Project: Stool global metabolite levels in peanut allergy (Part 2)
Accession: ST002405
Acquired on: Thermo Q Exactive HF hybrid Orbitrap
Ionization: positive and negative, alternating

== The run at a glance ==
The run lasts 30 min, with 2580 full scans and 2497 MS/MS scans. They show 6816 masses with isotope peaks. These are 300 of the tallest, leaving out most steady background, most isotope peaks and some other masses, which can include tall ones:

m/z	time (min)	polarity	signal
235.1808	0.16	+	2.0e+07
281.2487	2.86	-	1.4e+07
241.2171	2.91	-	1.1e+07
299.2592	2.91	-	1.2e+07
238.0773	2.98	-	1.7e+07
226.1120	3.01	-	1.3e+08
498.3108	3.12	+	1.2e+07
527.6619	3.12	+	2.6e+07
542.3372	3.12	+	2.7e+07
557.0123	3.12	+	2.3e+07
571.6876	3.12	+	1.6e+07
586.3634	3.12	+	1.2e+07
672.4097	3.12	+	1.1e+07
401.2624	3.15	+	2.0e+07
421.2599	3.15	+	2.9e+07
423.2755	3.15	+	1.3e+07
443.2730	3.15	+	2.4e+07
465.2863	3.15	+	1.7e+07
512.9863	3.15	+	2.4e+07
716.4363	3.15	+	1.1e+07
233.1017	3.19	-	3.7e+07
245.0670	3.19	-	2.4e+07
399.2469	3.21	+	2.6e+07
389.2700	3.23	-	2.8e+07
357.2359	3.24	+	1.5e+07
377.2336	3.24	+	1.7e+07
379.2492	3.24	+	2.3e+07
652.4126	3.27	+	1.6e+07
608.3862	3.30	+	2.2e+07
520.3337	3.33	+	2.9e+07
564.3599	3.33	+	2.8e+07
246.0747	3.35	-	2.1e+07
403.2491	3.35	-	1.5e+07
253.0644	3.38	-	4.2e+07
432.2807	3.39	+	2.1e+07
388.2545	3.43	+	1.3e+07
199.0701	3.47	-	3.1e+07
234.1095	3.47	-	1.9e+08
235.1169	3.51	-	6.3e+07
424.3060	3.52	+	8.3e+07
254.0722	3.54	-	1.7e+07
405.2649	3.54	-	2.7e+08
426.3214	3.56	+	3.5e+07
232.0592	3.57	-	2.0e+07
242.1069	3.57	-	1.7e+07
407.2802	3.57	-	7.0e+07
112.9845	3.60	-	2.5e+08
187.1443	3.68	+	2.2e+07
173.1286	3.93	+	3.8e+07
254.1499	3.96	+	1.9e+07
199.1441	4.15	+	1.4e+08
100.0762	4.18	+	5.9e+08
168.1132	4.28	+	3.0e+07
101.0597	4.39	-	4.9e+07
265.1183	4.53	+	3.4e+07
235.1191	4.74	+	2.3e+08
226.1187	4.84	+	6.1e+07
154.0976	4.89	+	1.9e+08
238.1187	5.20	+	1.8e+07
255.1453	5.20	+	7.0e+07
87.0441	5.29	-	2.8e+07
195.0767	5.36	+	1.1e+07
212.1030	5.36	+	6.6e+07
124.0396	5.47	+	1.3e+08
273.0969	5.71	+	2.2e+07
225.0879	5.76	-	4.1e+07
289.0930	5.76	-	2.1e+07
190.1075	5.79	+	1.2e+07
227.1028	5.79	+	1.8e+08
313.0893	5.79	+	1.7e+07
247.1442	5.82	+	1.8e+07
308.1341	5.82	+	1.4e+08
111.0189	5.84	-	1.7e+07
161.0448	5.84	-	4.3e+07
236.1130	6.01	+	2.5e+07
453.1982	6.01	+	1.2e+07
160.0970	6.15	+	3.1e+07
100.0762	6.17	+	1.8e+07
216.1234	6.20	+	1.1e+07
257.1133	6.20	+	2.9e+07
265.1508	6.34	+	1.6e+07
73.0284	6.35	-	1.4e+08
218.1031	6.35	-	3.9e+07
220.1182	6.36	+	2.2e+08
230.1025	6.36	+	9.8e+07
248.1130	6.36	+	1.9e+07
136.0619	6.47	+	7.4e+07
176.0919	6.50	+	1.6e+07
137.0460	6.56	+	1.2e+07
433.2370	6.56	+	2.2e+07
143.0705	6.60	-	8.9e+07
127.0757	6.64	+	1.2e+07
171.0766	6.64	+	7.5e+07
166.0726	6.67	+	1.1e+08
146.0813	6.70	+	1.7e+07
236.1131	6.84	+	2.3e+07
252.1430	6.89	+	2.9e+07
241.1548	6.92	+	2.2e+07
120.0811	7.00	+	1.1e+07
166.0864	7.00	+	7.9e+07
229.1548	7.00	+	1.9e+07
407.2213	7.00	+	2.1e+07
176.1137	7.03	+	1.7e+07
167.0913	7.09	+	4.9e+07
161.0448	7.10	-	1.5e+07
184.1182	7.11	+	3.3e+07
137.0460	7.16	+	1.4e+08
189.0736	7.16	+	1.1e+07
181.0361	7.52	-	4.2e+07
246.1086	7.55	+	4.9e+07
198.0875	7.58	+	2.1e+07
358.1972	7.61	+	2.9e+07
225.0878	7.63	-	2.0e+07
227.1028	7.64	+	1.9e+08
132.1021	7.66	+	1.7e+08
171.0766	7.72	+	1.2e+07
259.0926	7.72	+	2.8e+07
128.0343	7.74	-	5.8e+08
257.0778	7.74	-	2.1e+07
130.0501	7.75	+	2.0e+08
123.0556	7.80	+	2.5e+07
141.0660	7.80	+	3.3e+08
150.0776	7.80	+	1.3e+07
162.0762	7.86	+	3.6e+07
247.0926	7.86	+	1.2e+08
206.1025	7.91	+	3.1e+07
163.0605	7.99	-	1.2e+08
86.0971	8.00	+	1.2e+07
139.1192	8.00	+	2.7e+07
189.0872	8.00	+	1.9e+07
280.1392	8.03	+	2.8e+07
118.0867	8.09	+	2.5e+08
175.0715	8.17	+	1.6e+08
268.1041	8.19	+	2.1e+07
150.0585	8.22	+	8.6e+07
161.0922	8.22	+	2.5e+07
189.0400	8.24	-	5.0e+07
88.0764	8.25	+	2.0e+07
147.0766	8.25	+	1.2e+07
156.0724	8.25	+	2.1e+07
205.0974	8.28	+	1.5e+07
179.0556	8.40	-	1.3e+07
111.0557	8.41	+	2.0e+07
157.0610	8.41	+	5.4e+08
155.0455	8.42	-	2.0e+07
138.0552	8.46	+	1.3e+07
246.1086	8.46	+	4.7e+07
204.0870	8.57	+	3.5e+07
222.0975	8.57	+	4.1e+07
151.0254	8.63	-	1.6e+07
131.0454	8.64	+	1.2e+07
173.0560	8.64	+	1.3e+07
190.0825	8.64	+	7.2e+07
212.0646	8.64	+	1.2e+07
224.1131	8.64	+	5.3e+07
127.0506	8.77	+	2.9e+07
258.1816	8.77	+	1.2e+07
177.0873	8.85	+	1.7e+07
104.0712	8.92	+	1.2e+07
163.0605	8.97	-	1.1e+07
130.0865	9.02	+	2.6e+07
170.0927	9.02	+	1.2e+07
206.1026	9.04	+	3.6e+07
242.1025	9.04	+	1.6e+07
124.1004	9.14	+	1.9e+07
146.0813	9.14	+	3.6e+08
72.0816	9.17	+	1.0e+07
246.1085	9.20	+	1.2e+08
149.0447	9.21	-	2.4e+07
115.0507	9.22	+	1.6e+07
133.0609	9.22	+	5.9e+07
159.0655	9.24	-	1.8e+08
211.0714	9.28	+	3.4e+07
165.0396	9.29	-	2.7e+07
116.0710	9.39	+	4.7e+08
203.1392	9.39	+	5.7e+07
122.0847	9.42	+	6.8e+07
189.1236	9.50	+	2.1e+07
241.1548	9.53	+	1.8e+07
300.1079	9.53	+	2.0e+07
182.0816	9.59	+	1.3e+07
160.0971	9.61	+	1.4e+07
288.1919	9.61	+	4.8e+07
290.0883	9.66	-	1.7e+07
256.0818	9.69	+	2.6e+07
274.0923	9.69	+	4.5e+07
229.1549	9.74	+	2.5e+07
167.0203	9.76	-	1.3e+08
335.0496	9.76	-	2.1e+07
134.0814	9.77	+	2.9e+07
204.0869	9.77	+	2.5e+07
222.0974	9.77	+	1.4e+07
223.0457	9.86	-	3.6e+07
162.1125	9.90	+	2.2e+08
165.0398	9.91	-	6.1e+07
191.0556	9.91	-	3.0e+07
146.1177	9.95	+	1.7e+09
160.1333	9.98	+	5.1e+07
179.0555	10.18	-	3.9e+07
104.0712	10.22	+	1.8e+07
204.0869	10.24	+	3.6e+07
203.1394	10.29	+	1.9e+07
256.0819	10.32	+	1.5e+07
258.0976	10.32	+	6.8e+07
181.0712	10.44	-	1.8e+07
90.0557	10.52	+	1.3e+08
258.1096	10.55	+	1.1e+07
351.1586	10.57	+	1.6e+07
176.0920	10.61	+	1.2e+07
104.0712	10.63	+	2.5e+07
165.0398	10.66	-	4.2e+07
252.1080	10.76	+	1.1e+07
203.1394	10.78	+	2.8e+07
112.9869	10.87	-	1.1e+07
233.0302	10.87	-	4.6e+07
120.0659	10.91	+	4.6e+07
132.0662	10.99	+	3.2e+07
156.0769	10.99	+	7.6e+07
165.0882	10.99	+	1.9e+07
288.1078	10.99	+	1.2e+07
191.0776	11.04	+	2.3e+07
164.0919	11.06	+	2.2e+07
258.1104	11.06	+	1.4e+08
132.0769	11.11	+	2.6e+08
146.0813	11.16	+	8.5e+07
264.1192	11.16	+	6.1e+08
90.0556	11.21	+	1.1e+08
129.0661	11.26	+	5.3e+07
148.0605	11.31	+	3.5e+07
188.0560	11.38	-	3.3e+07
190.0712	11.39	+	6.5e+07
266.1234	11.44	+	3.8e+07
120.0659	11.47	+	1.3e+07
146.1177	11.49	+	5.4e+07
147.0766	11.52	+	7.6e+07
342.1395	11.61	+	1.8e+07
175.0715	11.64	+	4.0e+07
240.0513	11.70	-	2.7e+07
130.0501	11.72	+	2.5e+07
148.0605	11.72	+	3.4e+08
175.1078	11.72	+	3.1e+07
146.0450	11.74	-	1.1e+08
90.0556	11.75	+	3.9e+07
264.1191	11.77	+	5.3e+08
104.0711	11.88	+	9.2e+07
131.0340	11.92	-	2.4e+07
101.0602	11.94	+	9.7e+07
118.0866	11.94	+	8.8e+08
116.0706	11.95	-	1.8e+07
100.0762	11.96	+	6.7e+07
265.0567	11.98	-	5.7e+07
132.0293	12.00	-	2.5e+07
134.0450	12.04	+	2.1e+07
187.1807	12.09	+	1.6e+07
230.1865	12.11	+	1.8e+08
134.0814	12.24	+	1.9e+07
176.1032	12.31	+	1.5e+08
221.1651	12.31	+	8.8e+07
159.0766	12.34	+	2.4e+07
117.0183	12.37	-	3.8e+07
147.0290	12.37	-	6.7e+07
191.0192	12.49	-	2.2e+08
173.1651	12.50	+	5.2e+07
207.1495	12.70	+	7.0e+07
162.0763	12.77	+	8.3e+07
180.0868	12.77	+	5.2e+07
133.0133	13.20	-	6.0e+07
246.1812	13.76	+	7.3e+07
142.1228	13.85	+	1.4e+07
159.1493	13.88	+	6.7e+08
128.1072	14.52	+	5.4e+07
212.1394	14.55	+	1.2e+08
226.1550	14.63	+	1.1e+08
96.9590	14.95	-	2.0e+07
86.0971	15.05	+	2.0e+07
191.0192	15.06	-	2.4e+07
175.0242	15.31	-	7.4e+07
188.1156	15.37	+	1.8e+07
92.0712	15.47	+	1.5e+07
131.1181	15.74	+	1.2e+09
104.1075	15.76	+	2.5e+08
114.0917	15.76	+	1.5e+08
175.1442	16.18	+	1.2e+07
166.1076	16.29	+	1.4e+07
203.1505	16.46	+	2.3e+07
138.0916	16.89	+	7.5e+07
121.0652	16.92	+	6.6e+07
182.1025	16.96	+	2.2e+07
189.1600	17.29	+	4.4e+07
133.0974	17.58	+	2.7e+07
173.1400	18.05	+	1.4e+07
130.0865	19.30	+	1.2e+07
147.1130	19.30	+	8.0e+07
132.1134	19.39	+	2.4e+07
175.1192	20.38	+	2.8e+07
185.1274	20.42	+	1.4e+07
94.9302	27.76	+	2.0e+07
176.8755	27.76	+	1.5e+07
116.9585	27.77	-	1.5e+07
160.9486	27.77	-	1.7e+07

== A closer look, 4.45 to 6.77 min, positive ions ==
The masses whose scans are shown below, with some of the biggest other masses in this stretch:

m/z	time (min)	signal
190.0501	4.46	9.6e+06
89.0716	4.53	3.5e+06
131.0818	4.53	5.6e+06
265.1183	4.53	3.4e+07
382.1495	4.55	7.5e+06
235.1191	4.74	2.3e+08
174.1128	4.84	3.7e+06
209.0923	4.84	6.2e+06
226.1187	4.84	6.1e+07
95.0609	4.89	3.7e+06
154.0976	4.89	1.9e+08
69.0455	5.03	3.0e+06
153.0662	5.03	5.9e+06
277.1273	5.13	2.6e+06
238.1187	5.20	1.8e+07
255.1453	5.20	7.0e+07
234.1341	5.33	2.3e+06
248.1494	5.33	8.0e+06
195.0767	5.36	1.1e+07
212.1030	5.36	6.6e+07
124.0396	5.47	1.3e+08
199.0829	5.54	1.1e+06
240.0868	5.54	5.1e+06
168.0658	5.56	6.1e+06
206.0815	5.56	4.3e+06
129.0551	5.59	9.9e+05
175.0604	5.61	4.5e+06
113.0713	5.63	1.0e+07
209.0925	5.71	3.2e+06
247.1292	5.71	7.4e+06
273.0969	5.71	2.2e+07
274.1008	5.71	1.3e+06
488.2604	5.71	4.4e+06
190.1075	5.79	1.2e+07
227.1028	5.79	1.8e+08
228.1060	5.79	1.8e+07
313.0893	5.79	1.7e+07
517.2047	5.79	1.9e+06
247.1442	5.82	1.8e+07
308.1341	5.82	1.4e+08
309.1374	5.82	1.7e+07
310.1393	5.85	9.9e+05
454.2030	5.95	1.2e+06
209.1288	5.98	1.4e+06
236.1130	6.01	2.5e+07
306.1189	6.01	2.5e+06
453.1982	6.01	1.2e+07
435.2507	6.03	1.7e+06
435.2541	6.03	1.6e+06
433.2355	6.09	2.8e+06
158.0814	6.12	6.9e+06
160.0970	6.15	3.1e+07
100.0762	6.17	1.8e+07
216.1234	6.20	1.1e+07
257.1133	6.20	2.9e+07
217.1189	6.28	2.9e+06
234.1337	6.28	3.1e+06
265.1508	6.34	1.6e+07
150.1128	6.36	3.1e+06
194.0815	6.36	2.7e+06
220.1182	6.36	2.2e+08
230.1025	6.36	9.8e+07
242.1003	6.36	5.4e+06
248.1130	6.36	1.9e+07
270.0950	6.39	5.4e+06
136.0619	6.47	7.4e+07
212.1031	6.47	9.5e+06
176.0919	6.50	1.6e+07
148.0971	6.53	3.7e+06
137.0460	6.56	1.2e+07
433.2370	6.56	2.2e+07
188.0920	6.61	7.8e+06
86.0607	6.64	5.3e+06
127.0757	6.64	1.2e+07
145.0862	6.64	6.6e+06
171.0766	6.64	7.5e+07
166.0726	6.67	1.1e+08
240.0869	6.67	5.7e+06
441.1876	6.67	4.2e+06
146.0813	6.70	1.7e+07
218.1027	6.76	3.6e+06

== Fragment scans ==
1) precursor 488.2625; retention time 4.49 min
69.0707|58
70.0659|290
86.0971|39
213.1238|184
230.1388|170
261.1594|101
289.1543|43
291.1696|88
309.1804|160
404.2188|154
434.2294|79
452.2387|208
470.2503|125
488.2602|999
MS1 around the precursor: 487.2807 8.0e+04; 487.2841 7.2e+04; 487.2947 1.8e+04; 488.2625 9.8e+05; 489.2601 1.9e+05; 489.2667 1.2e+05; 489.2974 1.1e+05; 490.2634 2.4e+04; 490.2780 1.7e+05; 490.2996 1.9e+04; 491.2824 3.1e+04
Ion formula probably C22H38N3O9+. (p = 0.59).
Peak assignments:
69.0707 = C5H9+
70.0659 = C4H8N+
86.0971 = C5H12N+
213.1238 = C10H17N2O3+
230.1388 = C11H20NO4+
261.1594 = C15H21N2O2+
291.1696 = C16H23N2O3+
309.1804 = C16H25N2O4+
404.2188 = C21H30N3O5+
434.2294 = C22H32N3O6+ loss of 3 H2O
452.2387 = C22H34N3O7+ loss of 2 H2O
470.2503 = C22H36N3O8+ loss of H2O
488.2602 = C22H38N3O9+ precursor
Ranked candidates for C22H37N3O9 [M+H]+:
CCC(C)C(NCC(=O)C(O)C(O)C(O)CO)C(=O)N1CCCC1C(=O)N1CCCC1C(=O)O (in silico), p=0.11
something else, p=0.89

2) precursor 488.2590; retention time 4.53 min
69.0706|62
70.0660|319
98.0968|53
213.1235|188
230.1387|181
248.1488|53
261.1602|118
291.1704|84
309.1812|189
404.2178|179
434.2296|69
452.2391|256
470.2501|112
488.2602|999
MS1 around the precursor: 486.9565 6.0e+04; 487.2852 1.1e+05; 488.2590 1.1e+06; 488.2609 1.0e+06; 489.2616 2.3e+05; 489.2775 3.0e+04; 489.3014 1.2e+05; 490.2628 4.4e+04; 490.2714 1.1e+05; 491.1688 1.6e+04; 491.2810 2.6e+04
Neutral losses: H2O to 470.2501, 2 H2O to 452.2391, 3 H2O to 434.2296. By mass alone: 98.0968 C6H12N+, 70.0660 C4H8N+, 69.0706 C5H9+. Candidate ion formulas, none certain: C22H38N3O9+ 0.33; C26H38N3O4S+ 0.10. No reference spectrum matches.

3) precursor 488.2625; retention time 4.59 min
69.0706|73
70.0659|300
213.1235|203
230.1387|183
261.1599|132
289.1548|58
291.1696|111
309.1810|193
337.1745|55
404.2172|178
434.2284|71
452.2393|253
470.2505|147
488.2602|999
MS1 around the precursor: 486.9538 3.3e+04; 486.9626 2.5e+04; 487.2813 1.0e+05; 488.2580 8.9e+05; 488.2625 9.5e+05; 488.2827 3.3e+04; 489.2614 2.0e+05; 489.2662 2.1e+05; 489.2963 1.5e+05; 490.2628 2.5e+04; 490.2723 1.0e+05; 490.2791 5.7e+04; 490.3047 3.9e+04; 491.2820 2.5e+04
Ion formula probably C22H38N3O9+. (p = 0.59).
Peak assignments:
69.0706 = C5H9+
70.0659 = C4H8N+
213.1235 = C10H17N2O3+
230.1387 = C11H20NO4+
261.1599 = C15H21N2O2+
291.1696 = C16H23N2O3+
309.1810 = C16H25N2O4+
337.1745 = C17H25N2O5+
404.2172 = C21H30N3O5+
434.2284 = C22H32N3O6+ loss of 3 H2O
452.2393 = C22H34N3O7+ loss of 2 H2O
470.2505 = C22H36N3O8+ loss of H2O
488.2602 = C22H38N3O9+ precursor
Ranked candidates for C22H37N3O9 [M+H]+:
CCC(C)C(NCC(=O)C(O)C(O)C(O)CO)C(=O)N1CCCC1C(=O)N1CCCC1C(=O)O (in silico), p=0.11
something else, p=0.89

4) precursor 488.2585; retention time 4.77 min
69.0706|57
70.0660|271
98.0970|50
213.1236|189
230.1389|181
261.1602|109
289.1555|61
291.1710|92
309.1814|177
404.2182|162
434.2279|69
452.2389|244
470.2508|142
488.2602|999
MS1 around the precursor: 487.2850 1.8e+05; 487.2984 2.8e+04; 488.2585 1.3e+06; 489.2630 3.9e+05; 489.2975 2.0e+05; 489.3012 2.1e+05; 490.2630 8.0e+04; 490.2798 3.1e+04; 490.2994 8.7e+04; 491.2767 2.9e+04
Neutral losses: H2O to 470.2508, 2 H2O to 452.2389, 3 H2O to 434.2279. Candidate ion formulas, none certain: C26H38N3O4S+ 0.51; C22H38N3O9+ 0.17. The first would be C26H37N3O4S as [M+H]+. Under C26H38N3O4S+: fragment formulas: 470.2508 C26H36N3O3S+, 452.2389 C26H34N3O2S+, 434.2279 C26H32N3OS+, 404.2182 C25H30N3S+, 309.1814 C16H25N2O4+, 291.1710 C16H23N2O3+, 289.1555 C16H21N2O3+, 261.1602 C15H21N2O2+, 230.1389 C11H20NO4+, 213.1236 C10H17N2O3+, 98.0970 C6H12N+, 70.0660 C4H8N+, 69.0706 C5H9+. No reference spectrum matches.

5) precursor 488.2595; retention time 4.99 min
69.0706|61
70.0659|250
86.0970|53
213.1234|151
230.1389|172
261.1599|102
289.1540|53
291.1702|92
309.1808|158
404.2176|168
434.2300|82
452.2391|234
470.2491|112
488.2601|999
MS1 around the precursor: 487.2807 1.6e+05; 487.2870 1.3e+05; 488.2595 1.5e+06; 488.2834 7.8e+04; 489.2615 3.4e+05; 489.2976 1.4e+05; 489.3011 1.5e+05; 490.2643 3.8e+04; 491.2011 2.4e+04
Neutral losses: H2O to 470.2491, 2 H2O to 452.2391, 3 H2O to 434.2300. By mass alone: 86.0970 C5H12N+, 70.0659 C4H8N+, 69.0706 C5H9+. Candidate ion formulas, none certain: C22H38N3O9+ 0.49. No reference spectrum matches.

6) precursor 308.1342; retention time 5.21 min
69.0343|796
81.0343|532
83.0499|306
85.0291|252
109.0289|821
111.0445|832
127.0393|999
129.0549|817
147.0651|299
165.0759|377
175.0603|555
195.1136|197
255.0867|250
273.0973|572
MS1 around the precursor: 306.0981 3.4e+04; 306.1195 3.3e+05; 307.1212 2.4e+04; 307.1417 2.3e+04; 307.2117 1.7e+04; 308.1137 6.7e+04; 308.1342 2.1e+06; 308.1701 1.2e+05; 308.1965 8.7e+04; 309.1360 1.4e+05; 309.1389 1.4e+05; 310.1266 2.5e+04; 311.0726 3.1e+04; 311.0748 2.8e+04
C12H22NO8+; most likely C12H18O8 as [M+NH4]+. No structure assigned. (p = 0.98).
Peak assignments:
69.0343 = C4H5O+
81.0343 = C5H5O+
83.0499 = C5H7O+
85.0291 = C4H5O2+
109.0289 = C6H5O2+
111.0445 = C6H7O2+
127.0393 = C6H7O3+
129.0549 = C6H9O3+
147.0651 = C6H11O4+
165.0759 = C6H13O5+
175.0603 = C7H11O5+
255.0867 = C12H15O6+ loss of 2 H2O + NH3
273.0973 = C12H17O7+ loss of H2O + NH3

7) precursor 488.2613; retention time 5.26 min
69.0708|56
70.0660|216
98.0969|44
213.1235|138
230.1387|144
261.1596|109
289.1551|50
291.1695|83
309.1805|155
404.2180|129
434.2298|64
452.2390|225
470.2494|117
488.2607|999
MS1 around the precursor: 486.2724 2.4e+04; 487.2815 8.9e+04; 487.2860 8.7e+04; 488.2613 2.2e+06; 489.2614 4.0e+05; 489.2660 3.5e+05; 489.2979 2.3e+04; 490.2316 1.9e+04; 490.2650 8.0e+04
Neutral losses: H2O to 470.2494, 2 H2O to 452.2390, 3 H2O to 434.2298. By mass alone: 98.0969 C6H12N+, 70.0660 C4H8N+, 69.0708 C5H9+. Candidate ion formulas, none certain: C22H38N3O9+ 0.37. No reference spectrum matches.

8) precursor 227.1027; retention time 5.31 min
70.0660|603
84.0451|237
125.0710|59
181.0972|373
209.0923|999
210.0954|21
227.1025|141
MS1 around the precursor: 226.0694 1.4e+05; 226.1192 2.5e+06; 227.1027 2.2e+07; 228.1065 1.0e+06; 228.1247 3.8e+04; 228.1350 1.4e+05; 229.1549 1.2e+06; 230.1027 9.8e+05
The ion is C10H15N2O4+. Another ion of the same compound would help confirm this. (p = 0.96).
Peak assignments:
70.0660 = C4H8N+
84.0451 = C4H6NO+
125.0710 = C6H9N2O+
181.0972 = C9H13N2O2+ loss of CH2O2
209.0923 = C10H13N2O3+ loss of H2O
227.1025 = C10H15N2O4+ precursor

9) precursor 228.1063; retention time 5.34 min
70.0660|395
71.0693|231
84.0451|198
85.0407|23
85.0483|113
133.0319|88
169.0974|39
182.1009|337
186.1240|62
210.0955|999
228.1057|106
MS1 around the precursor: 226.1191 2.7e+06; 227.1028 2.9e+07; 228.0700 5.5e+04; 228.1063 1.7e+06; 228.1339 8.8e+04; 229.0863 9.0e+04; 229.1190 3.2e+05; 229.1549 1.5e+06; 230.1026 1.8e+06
Neutral losses: H2O to 210.0955, CH2O2 to 182.1009. By mass alone: 84.0451 C4H6NO+, 70.0660 C4H8N+. Candidate ion formulas, none certain: C11H18NO2S+ 0.47. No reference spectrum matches.

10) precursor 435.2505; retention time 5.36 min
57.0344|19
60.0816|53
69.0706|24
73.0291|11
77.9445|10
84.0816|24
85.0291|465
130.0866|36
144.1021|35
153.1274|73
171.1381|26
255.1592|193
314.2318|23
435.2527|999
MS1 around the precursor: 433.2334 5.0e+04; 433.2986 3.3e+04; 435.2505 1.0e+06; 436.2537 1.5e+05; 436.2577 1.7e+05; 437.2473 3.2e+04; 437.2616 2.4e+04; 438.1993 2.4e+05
By mass alone: 85.0291 C4H5O2+, 84.0816 C5H10N+, 69.0706 C5H9+, 60.0816 C3H10N+. Candidate ion formulas, none certain: C23H35N2O6+ 0.13. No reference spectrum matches.

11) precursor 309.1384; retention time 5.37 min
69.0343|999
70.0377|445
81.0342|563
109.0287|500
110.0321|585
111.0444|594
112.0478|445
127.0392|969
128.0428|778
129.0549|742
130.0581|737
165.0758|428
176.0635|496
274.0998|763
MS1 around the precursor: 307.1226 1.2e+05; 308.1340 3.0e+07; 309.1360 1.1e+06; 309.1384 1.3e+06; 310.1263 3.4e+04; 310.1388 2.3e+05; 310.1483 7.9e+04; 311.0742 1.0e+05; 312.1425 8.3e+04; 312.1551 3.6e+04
By mass alone: 81.0342 C5H5O+, 69.0343 C4H5O+. No confident formula. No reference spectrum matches.

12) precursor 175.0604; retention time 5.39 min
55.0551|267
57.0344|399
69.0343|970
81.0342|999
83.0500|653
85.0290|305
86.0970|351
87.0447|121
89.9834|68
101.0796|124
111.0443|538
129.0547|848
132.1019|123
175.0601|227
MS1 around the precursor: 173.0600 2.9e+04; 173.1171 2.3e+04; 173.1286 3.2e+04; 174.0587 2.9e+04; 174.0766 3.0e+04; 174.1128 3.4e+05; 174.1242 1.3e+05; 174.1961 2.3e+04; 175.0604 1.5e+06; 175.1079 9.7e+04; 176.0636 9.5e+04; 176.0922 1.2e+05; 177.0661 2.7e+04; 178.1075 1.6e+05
Neutral losses: CH2O2 to 129.0547, CH2O2 + H2O to 111.0443. By mass alone: 87.0447 C4H7O2+, 85.0290 C4H5O2+, 83.0500 C5H7O+, 81.0342 C5H5O+, 69.0343 C4H5O+, 57.0344 C3H5O+, 55.0551 C4H7+. No confident formula. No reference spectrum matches.

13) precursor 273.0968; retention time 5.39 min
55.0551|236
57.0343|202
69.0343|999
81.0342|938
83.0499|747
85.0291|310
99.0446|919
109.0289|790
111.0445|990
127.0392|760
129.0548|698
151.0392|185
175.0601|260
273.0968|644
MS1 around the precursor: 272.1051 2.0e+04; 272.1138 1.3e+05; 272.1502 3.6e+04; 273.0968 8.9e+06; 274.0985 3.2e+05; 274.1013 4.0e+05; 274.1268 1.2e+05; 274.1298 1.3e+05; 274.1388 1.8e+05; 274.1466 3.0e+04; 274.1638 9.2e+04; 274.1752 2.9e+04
The ion is C12H17O7+. (p = 1.00).
Peak assignments:
55.0551 = C4H7+
57.0343 = C3H5O+
69.0343 = C4H5O+
81.0342 = C5H5O+
83.0499 = C5H7O+
85.0291 = C4H5O2+
99.0446 = C5H7O2+
109.0289 = C6H5O2+
111.0445 = C6H7O2+
127.0392 = C6H7O3+
129.0548 = C6H9O3+
151.0392 = C8H7O3+
175.0601 = C7H11O5+ loss of C5H6O2
273.0968 = C12H17O7+ precursor

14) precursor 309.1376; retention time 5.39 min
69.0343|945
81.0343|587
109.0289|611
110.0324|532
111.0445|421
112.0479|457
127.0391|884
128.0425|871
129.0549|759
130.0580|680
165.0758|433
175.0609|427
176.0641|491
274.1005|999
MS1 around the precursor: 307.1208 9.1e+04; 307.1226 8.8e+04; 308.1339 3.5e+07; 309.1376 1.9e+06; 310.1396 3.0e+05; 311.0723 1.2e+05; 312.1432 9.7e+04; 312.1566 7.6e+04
C12H22NO8+; most likely C12H18O8 as [M+NH4]+. No structure assigned. What was isolated is the M+1 isotope of that ion. (p = 0.88)

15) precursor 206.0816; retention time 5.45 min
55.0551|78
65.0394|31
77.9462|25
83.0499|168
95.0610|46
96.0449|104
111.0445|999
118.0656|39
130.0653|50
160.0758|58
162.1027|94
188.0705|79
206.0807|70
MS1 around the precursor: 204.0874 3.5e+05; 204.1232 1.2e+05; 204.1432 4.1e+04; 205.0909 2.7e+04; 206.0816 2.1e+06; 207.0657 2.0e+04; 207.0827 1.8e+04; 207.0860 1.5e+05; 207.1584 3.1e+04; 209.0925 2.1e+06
The ion is C11H12NO3+. (p = 0.97).
Peak assignments:
55.0551 = C4H7+
83.0499 = C5H7O+
96.0449 = C5H6NO+
111.0445 = C6H7O2+ loss of C5H5NO
130.0653 = C9H8N+ loss of C2H4O3
160.0758 = C10H10NO+ loss of CH2O2
188.0705 = C11H10NO2+ loss of H2O
206.0807 = C11H12NO3+ precursor

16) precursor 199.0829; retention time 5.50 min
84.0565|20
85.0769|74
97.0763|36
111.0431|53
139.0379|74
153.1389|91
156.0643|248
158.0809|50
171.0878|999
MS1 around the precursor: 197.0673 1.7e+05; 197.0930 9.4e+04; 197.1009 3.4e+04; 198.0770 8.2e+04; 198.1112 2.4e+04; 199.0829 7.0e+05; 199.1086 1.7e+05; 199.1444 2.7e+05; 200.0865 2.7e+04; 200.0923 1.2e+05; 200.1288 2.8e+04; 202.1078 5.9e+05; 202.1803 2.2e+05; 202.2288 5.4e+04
C7H11N4O3+; most likely C7H10N4O3 as [M+H]+. No structure assigned. (p = 0.95).
Peak assignments:
85.0769 = C4H9N2+
156.0643 = C5H8N4O2+•
171.0878 = C6H11N4O2+ loss of CO
Ranked candidates for C7H10N4O3 [M+H]+:
CNc1[nH]c(=O)[nH]c(=O)c1N(C)C=O, p=0.04
CN(C=O)c1c(N)[nH]c(=O)n(C)c1=O, p=0.04
6-Amino-5-(N-methylformylamino)-1-methyluracil, CN(C=O)c1c(N)n(C)c(=O)[nH]c1=O, p=0.04
something else, p=0.88

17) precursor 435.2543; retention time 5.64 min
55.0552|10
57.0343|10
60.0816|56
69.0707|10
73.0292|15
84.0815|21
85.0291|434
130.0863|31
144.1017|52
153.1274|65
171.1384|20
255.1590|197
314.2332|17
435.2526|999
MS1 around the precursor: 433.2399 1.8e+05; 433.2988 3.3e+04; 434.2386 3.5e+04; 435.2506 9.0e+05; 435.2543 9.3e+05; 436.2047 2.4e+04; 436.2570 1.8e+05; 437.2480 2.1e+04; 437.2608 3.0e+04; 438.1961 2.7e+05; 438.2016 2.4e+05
By mass alone: 85.0291 C4H5O2+, 60.0816 C3H10N+. Candidate ion formulas, none certain: C20H39N2O6S+ 0.09. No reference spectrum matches. The spectrum may be mixed.

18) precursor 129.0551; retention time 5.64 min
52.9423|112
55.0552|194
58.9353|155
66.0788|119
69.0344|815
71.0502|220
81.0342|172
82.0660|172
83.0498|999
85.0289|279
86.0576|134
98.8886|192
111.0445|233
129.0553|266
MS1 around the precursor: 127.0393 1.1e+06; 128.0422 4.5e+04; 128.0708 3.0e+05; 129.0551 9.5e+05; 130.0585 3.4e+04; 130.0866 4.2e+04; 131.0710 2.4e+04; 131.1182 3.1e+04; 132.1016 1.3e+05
The ion is C6H9O3+. (p = 1.00).
Peak assignments:
55.0552 = C4H7+ loss of C2H2O3
69.0344 = C4H5O+ loss of C2H4O2
71.0502 = C4H7O+ loss of C2H2O2
81.0342 = C5H5O+ loss of CH4O2
83.0498 = C5H7O+ loss of CH2O2
85.0289 = C4H5O2+ loss of C2H4O
111.0445 = C6H7O2+ loss of H2O
129.0553 = C6H9O3+ precursor

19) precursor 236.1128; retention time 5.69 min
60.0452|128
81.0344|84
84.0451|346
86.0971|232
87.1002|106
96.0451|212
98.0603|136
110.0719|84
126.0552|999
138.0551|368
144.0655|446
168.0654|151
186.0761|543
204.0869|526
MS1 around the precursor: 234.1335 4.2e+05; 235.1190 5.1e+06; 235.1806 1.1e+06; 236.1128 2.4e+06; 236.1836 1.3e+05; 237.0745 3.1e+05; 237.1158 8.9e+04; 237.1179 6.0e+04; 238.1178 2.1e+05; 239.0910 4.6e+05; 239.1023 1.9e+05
Neutral losses: CH4O to 204.0869. Candidate ion formulas, none certain: C9H18NO6+ 0.87. The first would be C9H17NO6 as [M+H]+. Under C9H18NO6+: fragment formulas: 204.0869 C8H14NO5+, 186.0761 C8H12NO4+, 168.0654 C8H10NO3+, 144.0655 C6H10NO3+, 138.0551 C7H8NO2+, 126.0552 C6H8NO2+, 98.0603 C5H8NO+, 96.0451 C5H6NO+, 86.0971 C5H12N+, 84.0451 C4H6NO+, 81.0344 C5H5O+, 60.0452 C2H6NO+. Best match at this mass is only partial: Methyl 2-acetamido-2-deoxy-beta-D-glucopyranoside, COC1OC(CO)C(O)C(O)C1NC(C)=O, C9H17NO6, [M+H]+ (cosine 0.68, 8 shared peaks).

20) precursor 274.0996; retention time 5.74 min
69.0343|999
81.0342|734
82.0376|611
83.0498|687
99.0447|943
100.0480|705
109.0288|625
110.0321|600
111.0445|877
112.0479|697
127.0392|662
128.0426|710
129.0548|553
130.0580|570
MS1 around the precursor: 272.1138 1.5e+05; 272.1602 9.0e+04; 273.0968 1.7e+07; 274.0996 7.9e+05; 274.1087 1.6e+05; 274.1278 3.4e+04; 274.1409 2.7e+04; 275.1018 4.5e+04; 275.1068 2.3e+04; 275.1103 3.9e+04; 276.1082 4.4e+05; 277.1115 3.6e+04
Neutral losses: C6H10O4 to 128.0426, C6H10O5 to 112.0479. By mass alone: 83.0498 C5H7O+, 81.0342 C5H5O+, 69.0343 C4H5O+. No confident formula. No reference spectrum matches.

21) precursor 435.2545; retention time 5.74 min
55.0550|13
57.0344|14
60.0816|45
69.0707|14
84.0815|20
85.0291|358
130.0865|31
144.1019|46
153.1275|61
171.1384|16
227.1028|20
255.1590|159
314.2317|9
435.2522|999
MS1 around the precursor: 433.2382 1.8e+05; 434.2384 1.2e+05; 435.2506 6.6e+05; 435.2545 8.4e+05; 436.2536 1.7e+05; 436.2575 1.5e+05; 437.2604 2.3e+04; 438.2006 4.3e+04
By mass alone: 85.0291 C4H5O2+, 84.0815 C5H10N+, 60.0816 C3H10N+. No confident formula. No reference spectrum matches.

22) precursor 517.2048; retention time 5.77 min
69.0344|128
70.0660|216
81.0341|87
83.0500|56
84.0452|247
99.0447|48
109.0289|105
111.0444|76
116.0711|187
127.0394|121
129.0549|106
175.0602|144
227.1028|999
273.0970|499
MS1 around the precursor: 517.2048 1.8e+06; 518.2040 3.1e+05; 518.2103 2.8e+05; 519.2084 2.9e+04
By mass alone: 116.0711 C5H10NO2+, 84.0452 C4H6NO+, 83.0500 C5H7O+, 81.0341 C5H5O+, 70.0660 C4H8N+, 69.0344 C4H5O+. Candidate ion formulas, none certain: C22H33N2O12+ 0.36. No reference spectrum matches.

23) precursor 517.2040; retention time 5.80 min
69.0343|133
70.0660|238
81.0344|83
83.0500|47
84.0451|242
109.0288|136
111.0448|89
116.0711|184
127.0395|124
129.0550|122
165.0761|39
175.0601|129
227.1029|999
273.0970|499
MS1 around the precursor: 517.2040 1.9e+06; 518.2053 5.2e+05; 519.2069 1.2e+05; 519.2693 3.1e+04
By mass alone: 116.0711 C5H10NO2+, 111.0448 C6H7O2+, 84.0451 C4H6NO+, 81.0344 C5H5O+, 70.0660 C4H8N+, 69.0343 C4H5O+. Candidate ion formulas, none certain: C22H33N2O12+ 0.22. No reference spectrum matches.

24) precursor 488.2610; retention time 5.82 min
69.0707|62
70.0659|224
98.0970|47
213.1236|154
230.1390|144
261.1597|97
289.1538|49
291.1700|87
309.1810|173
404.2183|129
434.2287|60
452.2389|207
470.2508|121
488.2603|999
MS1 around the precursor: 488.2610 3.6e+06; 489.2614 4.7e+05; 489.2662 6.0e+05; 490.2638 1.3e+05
Neutral losses: H2O to 470.2508, 2 H2O to 452.2389, 3 H2O to 434.2287. Candidate ion formulas, none certain: C22H38N3O9+ 0.62. The first would be C22H37N3O9 as [M+H]+. Under C22H38N3O9+: assigned product ions: 470.2508 C22H36N3O8+, 452.2389 C22H34N3O7+, 434.2287 C22H32N3O6+, 404.2183 C21H30N3O5+, 309.1810 C16H25N2O4+, 291.1700 C16H23N2O3+, 261.1597 C15H21N2O2+, 230.1390 C11H20NO4+, 213.1236 C10H17N2O3+, 98.0970 C6H12N+, 70.0659 C4H8N+, 69.0707 C5H9+. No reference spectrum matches.

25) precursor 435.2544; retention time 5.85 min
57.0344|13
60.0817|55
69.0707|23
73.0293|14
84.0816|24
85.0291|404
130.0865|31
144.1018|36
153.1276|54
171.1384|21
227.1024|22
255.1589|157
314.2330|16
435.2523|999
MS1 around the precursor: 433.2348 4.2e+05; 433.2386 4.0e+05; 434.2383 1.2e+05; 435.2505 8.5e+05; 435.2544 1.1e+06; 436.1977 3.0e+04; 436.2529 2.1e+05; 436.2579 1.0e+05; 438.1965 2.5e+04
By mass alone: 85.0291 C4H5O2+, 84.0816 C5H10N+, 69.0707 C5H9+, 60.0817 C3H10N+. No confident formula. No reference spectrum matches.

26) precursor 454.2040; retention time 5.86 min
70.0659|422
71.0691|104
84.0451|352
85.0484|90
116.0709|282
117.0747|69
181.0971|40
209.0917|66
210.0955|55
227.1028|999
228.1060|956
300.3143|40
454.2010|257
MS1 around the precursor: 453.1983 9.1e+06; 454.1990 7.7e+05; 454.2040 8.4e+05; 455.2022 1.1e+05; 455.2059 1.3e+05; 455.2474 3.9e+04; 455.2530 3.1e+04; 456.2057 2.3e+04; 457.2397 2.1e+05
Ion formula probably C20H29N4O8+. What was isolated is the M+1 isotope of that ion. (p = 0.66)

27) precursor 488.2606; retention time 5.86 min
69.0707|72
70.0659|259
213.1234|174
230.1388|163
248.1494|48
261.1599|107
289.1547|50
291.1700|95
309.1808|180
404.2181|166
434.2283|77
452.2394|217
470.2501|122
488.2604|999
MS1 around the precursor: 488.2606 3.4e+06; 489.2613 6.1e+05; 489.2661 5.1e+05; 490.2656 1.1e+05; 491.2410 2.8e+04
Neutral losses: H2O to 470.2501, 2 H2O to 452.2394, 3 H2O to 434.2283. Candidate ion formulas, none certain: C22H38N3O9+ 0.63. The first would be C22H37N3O9 as [M+H]+. Under C22H38N3O9+: fragment formulas: 470.2501 C22H36N3O8+, 452.2394 C22H34N3O7+, 434.2283 C22H32N3O6+, 404.2181 C21H30N3O5+, 309.1808 C16H25N2O4+, 291.1700 C16H23N2O3+, 261.1599 C15H21N2O2+, 248.1494 C11H22NO5+, 230.1388 C11H20NO4+, 213.1234 C10H17N2O3+, 70.0659 C4H8N+, 69.0707 C5H9+. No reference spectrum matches.

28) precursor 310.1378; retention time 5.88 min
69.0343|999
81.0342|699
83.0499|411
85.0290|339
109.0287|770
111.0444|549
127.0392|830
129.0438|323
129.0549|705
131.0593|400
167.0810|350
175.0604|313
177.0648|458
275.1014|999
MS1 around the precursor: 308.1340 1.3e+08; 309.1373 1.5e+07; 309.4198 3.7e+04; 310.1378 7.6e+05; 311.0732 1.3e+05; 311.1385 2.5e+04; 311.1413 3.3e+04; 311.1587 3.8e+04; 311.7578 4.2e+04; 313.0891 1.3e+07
Neutral losses: H2O + NH3 to 275.1014. By mass alone: 85.0290 C4H5O2+, 83.0499 C5H7O+, 81.0342 C5H5O+, 69.0343 C4H5O+. No confident formula. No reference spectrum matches.

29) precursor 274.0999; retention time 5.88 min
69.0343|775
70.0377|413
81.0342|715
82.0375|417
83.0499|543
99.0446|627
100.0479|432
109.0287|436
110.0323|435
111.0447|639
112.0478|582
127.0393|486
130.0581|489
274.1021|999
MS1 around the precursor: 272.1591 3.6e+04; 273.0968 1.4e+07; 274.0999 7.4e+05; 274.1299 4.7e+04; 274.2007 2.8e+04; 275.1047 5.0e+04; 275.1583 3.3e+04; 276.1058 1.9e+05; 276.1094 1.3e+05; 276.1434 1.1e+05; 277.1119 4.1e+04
Ion formula probably C12H17O7+. What was isolated is the M+1 isotope of that ion. (p = 0.75)

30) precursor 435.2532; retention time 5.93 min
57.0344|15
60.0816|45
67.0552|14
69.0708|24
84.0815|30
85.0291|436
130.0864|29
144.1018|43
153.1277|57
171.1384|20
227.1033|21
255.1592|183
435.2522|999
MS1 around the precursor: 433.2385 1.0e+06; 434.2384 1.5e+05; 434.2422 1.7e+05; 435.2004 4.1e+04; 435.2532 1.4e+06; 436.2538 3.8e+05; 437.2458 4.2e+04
By mass alone: 85.0291 C4H5O2+, 84.0815 C5H10N+, 69.0708 C5H9+, 60.0816 C3H10N+. Candidate ion formulas, none certain: C20H39N2O6S+ 0.27. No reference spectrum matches.

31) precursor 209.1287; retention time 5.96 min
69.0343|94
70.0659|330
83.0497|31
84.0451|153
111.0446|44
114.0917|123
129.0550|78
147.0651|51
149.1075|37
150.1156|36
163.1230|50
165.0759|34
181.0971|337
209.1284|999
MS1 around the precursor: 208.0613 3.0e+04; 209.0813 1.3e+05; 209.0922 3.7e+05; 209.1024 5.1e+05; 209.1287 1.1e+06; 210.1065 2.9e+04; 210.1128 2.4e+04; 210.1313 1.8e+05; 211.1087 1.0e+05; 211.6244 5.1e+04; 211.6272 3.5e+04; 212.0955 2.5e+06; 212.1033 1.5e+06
The ion is C11H17N2O2+. This scan alone may not settle the call. (p = 0.97).
Peak assignments:
69.0343 = C4H5O+
70.0659 = C4H8N+
83.0497 = C5H7O+
84.0451 = C4H6NO+
111.0446 = C6H7O2+ loss of C5H10N2
114.0917 = C6H12NO+ loss of C5H5NO
149.1075 = C9H13N2+ loss of C2H4O2
150.1156 = C9H14N2+•
163.1230 = C10H15N2+ loss of CH2O2
181.0971 = C9H13N2O2+ loss of C2H4
209.1284 = C11H17N2O2+ precursor
Ranked candidates for C11H17N2O2 [M]+:
CC(=O)NCCCC[n+]1cccc(O)c1 (in silico), p=0.10
something else, p=0.90

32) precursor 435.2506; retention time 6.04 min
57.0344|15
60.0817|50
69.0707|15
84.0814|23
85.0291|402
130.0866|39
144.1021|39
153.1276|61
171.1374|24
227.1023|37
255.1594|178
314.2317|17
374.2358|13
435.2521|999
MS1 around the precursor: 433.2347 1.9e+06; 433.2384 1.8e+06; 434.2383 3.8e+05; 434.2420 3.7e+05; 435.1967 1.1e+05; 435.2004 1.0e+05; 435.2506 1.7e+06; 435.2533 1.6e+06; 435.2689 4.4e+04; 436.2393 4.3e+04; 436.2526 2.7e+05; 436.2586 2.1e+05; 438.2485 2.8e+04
By mass alone: 85.0291 C4H5O2+, 84.0814 C5H10N+, 60.0817 C3H10N+. Candidate ion formulas, none certain: C23H35N2O6+ 0.17. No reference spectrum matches. The spectrum may be mixed.

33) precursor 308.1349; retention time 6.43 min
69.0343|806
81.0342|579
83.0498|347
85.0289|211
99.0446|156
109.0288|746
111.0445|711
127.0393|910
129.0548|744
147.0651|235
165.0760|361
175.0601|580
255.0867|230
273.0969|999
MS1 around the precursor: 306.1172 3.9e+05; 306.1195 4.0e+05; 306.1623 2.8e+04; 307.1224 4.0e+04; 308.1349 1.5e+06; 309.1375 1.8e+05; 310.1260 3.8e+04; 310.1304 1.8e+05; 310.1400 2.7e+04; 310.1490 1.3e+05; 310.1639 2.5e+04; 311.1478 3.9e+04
C12H22NO8+; most likely C12H18O8 as [M+NH4]+. No structure assigned. (p = 0.98).
Peak assignments:
69.0343 = C4H5O+
81.0342 = C5H5O+
83.0498 = C5H7O+
85.0289 = C4H5O2+
99.0446 = C5H7O2+
109.0288 = C6H5O2+
111.0445 = C6H7O2+
127.0393 = C6H7O3+
129.0548 = C6H9O3+
147.0651 = C6H11O4+
165.0760 = C6H13O5+
175.0601 = C7H11O5+
255.0867 = C12H15O6+ loss of 2 H2O + NH3
273.0969 = C12H17O7+ loss of H2O + NH3

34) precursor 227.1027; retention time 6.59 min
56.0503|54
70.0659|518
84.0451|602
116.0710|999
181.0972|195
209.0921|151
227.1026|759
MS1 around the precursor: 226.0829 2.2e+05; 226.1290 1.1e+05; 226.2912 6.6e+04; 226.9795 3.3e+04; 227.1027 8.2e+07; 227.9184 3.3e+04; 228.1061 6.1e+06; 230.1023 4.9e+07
Level 2: PyroGlu-Pro | C10H14N2O4 | [M+H]+ | O=C1CCC(C(=O)N2CCCC2C(=O)O)N1. Compound class: Organic acids and derivatives / Carboxylic acids and derivatives.
Peak assignments:
56.0503 = C3H6N+
70.0659 = C4H8N+ pyrrolinium (proline/pyrrolidine immonium)
84.0451 = C4H6NO+
116.0710 = C5H10NO2+
181.0972 = C9H13N2O2+ loss of CH2O2
209.0921 = C10H13N2O3+ loss of H2O
227.1026 = C10H15N2O4+ precursor

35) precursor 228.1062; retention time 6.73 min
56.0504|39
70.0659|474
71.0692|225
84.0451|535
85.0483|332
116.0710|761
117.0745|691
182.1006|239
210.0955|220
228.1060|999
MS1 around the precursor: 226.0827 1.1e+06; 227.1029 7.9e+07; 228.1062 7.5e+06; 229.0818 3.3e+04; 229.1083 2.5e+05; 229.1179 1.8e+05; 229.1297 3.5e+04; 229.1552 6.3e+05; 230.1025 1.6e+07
[M+H]+ of C10H14N2O4; a weak lead is PyroGlu-Pro, O=C1CCC(C(=O)N2CCCC2C(=O)O)N1 or something close to it. What was isolated is the M+1 isotope of that ion. (p = 0.54)

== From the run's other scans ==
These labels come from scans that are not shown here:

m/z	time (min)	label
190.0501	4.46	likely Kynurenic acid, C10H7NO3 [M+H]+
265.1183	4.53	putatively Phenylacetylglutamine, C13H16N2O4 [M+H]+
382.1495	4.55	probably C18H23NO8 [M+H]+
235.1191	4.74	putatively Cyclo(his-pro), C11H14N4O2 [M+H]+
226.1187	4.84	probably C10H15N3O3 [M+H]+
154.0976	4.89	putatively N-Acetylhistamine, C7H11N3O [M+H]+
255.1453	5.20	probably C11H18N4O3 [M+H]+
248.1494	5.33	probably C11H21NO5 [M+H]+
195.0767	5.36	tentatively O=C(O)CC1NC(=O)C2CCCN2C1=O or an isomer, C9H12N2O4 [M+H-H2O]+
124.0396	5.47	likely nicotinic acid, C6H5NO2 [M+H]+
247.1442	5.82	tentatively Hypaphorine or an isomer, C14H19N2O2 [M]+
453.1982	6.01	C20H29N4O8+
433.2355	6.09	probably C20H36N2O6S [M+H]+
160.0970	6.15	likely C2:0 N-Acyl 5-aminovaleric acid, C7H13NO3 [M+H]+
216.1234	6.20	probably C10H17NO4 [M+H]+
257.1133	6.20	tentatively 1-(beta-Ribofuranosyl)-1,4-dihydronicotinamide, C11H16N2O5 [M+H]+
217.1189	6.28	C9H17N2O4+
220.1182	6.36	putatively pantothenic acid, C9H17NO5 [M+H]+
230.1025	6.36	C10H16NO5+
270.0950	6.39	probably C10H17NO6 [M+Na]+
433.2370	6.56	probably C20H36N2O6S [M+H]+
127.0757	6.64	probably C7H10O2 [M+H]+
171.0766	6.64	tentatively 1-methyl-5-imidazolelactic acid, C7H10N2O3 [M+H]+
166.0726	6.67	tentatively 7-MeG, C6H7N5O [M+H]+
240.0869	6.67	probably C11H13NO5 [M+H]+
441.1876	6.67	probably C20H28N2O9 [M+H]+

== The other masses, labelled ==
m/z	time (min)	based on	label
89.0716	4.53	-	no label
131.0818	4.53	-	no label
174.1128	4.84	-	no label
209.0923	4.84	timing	probably [M+H-NH3]+ of the molecule that gives 226.1187 (C10H15N3O3)
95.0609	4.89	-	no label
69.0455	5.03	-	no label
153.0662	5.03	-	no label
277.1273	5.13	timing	probably [M+Na]+ of the molecule that gives 255.1453 (C11H18N4O3)
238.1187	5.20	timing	probably [M+H-NH3]+ of the molecule that gives 255.1453 (C11H18N4O3)
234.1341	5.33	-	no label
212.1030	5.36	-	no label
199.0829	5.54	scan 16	probably C7H10N4O3 [M+H]+
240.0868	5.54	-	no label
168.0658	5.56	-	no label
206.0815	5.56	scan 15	C11H12NO3+
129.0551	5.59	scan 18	C6H9O3+
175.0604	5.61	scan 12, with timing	probably an in-source fragment of the molecule that gives 273.0969 (C12H17O7+)
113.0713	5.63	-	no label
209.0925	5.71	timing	probably [M+H-H2O]+ of the molecule that gives 227.1028 (putatively PyroGlu-Pro)
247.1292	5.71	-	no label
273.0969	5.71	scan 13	C12H17O7+
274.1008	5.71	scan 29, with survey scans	probably an isotope peak of 273.0969
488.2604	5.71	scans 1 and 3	tentatively C22H38N3O9+
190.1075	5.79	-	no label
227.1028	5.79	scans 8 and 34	putatively PyroGlu-Pro, C10H14N2O4 [M+H]+
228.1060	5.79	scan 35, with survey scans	probably an isotope peak of 227.1028
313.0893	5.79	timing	probably [M+Na]+ of the molecule that gives 308.1341 (C12H18O8)
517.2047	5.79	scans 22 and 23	no label
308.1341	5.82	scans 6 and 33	probably C12H18O8 [M+NH4]+
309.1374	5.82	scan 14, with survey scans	probably an isotope peak of 308.1341
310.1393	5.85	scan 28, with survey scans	probably an isotope peak of 308.1341
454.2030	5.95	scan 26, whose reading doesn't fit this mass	no label
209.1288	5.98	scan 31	probably C11H17N2O2+
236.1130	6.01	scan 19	no label
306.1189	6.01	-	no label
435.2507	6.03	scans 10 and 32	no label
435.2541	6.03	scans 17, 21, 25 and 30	no label
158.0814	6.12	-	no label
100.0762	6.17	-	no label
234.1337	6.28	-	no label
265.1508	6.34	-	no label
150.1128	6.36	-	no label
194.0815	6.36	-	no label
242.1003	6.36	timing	probably [M+Na]+ of the molecule that gives 220.1182 (putatively pantothenic acid)
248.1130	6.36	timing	probably [M+H]+ of the molecule that gives 270.0950 (C10H17NO6)
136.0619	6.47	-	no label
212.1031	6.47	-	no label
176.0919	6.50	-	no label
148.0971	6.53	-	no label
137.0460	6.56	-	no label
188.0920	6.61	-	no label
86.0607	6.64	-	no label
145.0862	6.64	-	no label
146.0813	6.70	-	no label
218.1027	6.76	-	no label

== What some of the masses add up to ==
- At 4.84 min, 2 masses probably come from one molecule, C10H15N3O3: 226.1187 [M+H]+ and 209.0923 [M+H-NH3]+.
- At 5.20 min, 3 masses probably come from one molecule, C11H18N4O3: 255.1453 [M+H]+, 277.1273 [M+Na]+ and 238.1187 [M+H-NH3]+.
- At 5.79 min, 2 masses probably come from one molecule, putatively PyroGlu-Pro (C10H14N2O4): 227.1028 [M+H]+ and 209.0925 [M+H-H2O]+.
- At 5.82 min, 2 masses probably come from one molecule, C12H18O8: 308.1341 [M+NH4]+ and 313.0893 [M+Na]+.
- At 6.36 min, 2 masses probably come from one molecule, putatively pantothenic acid (C9H17NO5): 220.1182 [M+H]+ and 242.1003 [M+Na]+.
- At 6.39 min, 2 masses probably come from one molecule, C10H17NO6: 270.0950 [M+Na]+ and 248.1130 [M+H]+.